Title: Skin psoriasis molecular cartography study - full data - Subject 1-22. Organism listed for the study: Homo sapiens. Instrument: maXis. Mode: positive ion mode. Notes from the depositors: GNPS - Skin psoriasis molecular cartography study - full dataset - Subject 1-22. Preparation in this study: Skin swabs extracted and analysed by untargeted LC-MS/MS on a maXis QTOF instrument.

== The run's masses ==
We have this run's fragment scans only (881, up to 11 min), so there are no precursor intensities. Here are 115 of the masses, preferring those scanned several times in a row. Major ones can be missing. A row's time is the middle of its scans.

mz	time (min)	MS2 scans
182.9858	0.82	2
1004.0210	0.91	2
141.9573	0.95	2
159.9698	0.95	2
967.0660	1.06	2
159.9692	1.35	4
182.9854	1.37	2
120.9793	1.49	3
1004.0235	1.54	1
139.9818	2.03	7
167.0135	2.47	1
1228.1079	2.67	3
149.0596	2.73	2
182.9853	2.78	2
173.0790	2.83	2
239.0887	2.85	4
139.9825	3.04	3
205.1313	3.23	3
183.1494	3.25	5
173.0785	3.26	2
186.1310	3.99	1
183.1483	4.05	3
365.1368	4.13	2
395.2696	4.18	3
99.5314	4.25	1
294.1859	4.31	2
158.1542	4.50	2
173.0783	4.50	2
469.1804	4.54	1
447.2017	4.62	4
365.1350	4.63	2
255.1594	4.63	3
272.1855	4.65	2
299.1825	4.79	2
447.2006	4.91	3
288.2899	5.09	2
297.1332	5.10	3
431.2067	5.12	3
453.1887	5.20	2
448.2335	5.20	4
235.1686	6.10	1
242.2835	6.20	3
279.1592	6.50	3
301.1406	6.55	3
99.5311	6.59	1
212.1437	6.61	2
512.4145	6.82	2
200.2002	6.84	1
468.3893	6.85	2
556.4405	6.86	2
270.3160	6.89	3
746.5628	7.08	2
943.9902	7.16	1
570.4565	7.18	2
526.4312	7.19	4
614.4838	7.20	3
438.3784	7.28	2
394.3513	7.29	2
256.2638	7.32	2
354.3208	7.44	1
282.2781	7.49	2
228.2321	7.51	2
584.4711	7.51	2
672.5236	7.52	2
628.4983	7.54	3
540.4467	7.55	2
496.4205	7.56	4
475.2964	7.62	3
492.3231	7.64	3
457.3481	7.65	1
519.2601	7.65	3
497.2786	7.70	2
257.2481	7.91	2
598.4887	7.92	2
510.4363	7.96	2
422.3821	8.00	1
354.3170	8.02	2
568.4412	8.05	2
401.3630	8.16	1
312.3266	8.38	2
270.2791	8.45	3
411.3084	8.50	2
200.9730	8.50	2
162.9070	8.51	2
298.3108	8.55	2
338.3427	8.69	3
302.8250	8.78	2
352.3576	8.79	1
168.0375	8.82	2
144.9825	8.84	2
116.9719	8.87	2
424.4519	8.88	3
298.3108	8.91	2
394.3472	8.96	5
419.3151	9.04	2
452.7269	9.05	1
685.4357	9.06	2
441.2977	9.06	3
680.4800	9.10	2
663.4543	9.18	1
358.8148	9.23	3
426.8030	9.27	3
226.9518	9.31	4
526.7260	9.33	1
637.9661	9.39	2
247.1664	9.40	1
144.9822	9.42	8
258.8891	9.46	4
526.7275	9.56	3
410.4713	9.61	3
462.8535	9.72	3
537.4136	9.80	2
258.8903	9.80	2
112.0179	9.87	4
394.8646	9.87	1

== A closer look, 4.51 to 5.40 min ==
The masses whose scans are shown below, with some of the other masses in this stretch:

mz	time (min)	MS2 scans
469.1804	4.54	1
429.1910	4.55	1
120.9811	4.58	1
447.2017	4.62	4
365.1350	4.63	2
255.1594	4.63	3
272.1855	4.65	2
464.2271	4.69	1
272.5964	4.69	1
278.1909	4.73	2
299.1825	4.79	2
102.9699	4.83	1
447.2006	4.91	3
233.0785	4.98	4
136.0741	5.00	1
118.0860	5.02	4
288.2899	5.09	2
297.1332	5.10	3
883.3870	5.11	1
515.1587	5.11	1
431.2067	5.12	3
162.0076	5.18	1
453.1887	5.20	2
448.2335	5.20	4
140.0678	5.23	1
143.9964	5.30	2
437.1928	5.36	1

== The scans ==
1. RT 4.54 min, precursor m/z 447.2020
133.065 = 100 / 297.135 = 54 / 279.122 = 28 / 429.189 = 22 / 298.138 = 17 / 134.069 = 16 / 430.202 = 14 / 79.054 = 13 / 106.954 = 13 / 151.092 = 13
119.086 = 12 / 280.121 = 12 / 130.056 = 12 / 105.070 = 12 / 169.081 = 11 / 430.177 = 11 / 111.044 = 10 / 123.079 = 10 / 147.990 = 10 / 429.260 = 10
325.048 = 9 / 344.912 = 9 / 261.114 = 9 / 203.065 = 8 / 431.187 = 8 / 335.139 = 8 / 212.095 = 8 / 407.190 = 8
Best ion formula, uncertain: C24H31O8+. A better scan would help confirm this.
Annotated peaks: 79.054 C6H7+; 105.070 C8H9+; 111.044 C6H7O2+; 119.086 C9H11+; 133.065 C9H9O+; 261.114 C15H17O4+; 279.122 C15H19O5+; 297.135 C15H21O6+; 429.189 C24H29O7+ (H2O lost)

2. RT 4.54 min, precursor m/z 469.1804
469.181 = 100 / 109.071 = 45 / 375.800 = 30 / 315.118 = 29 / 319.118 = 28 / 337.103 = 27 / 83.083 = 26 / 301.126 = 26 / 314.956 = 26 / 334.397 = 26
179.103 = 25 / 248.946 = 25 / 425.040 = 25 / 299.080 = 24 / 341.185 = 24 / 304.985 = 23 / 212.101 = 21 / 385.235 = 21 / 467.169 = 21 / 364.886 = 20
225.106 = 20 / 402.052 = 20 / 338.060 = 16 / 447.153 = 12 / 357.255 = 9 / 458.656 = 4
Best ion formula, uncertain: C24H30NaO8+. Another ion of the same compound would help confirm this. Much of the strong signal is not assigned to this ion.

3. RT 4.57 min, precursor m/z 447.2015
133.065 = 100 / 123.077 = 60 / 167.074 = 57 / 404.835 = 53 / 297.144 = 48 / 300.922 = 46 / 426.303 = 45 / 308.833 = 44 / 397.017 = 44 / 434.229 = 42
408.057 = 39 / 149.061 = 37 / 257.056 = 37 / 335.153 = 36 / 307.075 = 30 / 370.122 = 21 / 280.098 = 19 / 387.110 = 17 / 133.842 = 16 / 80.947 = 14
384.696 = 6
Best ion formula, uncertain: C22H32NaO8+. A better scan would help confirm this. Much of the strong signal is not assigned to this ion.

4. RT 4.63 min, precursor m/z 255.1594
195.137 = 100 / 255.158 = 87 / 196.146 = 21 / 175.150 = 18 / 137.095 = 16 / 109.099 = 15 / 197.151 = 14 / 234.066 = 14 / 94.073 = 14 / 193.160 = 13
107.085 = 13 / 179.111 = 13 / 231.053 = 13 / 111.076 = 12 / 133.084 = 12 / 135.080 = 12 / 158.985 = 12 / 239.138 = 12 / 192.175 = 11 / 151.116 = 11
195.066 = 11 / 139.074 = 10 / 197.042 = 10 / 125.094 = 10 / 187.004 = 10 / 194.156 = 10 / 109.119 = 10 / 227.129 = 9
Best ion formula, uncertain: C14H23O4+.

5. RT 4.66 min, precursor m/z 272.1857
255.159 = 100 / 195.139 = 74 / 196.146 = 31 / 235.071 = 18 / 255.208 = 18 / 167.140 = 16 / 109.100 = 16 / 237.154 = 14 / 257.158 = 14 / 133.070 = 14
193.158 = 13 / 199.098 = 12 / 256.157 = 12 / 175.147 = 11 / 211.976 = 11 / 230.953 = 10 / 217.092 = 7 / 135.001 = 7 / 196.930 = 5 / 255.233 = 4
Best ion formula, uncertain: C14H26NO4+. A better scan would help confirm this.
Annotated peaks: 109.100 C8H13+; 175.147 C13H19+; 193.158 C13H21O+ (CH5NO3 lost); 195.139 C12H19O2+ (C2H7NO2 lost); 255.159 C14H23O4+ (NH3 lost)

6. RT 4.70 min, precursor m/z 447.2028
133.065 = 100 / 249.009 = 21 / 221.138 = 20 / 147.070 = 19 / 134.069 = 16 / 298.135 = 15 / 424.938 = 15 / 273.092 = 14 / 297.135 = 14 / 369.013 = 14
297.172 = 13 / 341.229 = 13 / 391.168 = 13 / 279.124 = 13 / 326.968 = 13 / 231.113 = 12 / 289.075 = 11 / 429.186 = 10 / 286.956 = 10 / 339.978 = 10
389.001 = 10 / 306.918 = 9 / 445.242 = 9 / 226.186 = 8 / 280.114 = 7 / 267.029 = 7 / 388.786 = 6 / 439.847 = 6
Composition C24H31O8+; not identified further. A better scan would help confirm this.

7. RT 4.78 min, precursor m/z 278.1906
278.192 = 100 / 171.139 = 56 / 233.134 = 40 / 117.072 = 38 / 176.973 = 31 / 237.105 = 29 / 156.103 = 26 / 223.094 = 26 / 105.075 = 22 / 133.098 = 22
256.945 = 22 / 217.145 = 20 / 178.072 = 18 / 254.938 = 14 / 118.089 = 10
Best ion formula, uncertain: C20H24N+. Much of the strong signal is not assigned to this ion.

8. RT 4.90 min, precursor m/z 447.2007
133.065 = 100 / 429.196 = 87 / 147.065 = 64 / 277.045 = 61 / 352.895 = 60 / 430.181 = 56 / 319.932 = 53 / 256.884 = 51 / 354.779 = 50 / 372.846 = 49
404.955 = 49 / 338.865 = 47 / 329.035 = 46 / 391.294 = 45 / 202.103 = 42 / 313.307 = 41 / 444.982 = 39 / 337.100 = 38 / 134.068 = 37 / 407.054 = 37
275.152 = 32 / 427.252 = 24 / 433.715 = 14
Best ion formula, uncertain: C24H31O8+. A better scan would help confirm this. Much of the strong signal is not assigned to this ion.

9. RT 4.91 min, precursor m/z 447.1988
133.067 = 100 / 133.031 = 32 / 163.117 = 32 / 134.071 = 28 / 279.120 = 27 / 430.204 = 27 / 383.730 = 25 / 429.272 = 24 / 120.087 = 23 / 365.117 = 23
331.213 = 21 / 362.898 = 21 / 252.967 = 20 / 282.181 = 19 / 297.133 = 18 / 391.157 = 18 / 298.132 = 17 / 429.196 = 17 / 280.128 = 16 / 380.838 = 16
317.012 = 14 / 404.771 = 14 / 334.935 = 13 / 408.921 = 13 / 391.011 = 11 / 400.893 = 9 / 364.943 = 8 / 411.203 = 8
Best ion formula, uncertain: C22H32NaO8+. Much of the strong signal is not assigned to this ion.

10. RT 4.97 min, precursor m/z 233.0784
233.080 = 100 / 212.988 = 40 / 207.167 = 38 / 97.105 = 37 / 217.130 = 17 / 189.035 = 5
Best ion formula, uncertain: C11H14NaO4+. A better scan would help confirm this. Much of the strong signal is not assigned to this ion.

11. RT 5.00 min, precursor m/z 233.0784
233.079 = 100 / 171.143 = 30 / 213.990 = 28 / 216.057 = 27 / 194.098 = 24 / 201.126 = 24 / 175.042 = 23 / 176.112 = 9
Best ion formula, uncertain: C11H14NaO4+. A better scan would help confirm this. Much of the strong signal is not assigned to this ion.

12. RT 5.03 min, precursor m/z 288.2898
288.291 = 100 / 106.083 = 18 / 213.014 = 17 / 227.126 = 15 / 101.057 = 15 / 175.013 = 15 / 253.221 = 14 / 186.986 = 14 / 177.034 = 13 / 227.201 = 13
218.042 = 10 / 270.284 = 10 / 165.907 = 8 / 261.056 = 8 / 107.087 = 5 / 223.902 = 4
Best ion formula, uncertain: C17H38NO2+. Much of the strong signal is not assigned to this ion.

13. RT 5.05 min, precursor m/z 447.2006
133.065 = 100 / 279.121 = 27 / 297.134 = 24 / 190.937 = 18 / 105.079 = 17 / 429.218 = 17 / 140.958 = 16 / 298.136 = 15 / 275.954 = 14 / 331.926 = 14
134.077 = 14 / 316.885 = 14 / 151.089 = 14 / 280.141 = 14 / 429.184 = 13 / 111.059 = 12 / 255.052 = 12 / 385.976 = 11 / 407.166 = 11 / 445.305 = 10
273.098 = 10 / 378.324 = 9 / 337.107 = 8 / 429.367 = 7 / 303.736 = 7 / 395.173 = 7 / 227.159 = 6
Best ion formula, uncertain: C24H31O8+. Much of the strong signal is not assigned to this ion.

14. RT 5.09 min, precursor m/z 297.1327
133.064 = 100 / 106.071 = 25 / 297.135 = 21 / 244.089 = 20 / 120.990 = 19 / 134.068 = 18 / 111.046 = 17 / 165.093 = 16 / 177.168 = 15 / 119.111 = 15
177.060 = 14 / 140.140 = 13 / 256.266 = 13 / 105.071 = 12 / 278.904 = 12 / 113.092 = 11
Best ion formula, uncertain: C15H21O6+. Possibly formed in the source. Much of the strong signal is not assigned to this ion.

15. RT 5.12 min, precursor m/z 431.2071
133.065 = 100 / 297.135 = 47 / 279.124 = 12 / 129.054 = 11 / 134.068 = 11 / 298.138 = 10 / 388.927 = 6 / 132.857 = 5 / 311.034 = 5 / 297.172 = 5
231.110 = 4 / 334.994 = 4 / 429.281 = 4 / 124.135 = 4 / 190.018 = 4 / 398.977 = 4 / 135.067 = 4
Best ion formula, uncertain: C24H31O7+. A better scan would help confirm this.
Annotated peaks: 129.054 C6H9O3+; 133.065 C9H9O+; 279.124 C15H19O5+; 297.135 C15H21O6+

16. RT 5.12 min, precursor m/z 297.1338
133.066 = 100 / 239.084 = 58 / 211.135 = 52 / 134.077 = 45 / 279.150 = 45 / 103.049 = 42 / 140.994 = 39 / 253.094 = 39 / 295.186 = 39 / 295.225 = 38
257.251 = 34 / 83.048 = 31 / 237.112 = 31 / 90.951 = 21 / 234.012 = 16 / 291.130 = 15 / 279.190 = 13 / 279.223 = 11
Precursor loses C2H4O2 to 237.112, C3H2O3 to 211.135. No confident formula. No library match.

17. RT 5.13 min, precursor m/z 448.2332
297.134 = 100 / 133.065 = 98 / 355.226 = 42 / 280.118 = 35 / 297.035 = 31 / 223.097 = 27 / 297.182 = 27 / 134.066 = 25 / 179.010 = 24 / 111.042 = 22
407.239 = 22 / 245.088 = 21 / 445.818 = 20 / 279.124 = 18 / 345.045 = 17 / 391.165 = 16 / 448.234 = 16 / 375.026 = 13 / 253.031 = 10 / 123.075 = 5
Best ion formula, uncertain: C24H34NO7+. Another ion of the same compound would help confirm this.
Annotated peaks: 133.065 C9H9O+; 223.097 C12H15O4+; 245.088 C10H15NO6+•; 279.124 C15H19O5+; 280.118 C14H18NO5+; 297.134 C15H21O6+; 297.182 C20H25O2+; 355.226 C23H31O3+ (CH3NO4 lost); 391.165 C20H25NO7+•; 448.234 precursor

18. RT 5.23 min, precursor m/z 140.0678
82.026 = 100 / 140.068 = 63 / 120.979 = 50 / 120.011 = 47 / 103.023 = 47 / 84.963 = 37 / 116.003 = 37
Best ion formula, uncertain: C5H11NNaO2+. Another ion of the same compound would help confirm this. Much of the strong signal is not assigned to this ion.

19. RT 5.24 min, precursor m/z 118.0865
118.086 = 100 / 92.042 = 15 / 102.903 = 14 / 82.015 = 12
Best ion formula, uncertain: C5H12NO2+.

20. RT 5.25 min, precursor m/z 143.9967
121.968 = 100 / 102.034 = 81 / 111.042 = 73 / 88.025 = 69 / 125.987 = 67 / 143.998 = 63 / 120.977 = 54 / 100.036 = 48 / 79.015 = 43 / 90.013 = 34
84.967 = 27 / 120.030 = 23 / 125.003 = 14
Likely inorganic or metal-containing ion. A better scan would help confirm this.

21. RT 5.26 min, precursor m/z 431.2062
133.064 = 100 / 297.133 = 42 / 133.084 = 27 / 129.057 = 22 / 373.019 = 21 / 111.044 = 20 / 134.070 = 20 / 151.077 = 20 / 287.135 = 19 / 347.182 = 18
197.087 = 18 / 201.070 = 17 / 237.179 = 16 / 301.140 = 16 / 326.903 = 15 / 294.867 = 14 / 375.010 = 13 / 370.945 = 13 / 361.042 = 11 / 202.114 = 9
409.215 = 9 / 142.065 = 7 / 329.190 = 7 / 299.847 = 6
Best ion formula, uncertain: C24H31O7+.

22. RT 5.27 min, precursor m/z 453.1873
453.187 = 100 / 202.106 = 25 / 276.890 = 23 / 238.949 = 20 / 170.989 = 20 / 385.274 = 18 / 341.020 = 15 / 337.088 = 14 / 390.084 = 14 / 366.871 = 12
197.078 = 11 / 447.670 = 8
Best ion formula, uncertain: C24H30NaO7+. Another ion of the same compound would help confirm this.

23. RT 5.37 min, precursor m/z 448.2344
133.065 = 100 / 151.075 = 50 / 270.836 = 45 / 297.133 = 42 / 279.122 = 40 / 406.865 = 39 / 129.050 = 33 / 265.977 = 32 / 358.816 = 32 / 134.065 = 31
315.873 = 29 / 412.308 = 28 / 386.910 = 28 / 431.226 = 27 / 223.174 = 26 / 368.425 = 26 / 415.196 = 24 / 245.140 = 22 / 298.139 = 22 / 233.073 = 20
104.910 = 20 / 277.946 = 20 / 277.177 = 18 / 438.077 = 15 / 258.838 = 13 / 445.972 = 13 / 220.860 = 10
Best ion formula, uncertain: C24H34NO7+. Another ion of the same compound would help confirm this. Much of the strong signal is not assigned to this ion.

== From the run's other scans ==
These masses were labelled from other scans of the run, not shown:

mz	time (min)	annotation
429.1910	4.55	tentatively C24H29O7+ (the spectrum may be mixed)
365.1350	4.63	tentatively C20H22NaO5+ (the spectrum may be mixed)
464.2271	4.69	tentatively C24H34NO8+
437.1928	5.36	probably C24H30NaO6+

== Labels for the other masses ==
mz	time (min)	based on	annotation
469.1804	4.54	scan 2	tentatively C24H30NaO8+ (the spectrum may be mixed)
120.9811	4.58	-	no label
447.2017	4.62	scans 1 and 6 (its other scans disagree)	tentatively C24H31O8+
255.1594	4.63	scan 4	tentatively C14H23O4+
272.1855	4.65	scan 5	tentatively C14H26NO4+
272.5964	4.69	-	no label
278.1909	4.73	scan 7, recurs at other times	tentatively C20H24N+ (the spectrum may be mixed) (perhaps background, or a peak's tail)
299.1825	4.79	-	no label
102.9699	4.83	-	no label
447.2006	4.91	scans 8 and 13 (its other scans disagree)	tentatively C24H31O8+ (the spectrum may be mixed)
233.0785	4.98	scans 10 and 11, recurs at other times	tentatively C11H14NaO4+ (the spectrum may be mixed) (perhaps background, or a peak's tail)
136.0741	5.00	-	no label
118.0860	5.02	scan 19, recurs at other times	tentatively C5H12NO2+ (perhaps background, or a peak's tail)
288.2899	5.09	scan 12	tentatively C17H38NO2+ (the spectrum may be mixed)
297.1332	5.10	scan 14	tentatively C15H21O6+ (the spectrum may be mixed)
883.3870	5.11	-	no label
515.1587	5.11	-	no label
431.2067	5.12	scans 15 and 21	tentatively C24H31O7+
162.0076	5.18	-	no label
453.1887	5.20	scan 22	tentatively C24H30NaO7+
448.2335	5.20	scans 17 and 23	tentatively C24H34NO7+
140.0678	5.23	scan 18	tentatively C5H11NNaO2+ (the spectrum may be mixed)
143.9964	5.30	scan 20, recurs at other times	probably an inorganic or metal-containing ion (perhaps background, or a peak's tail)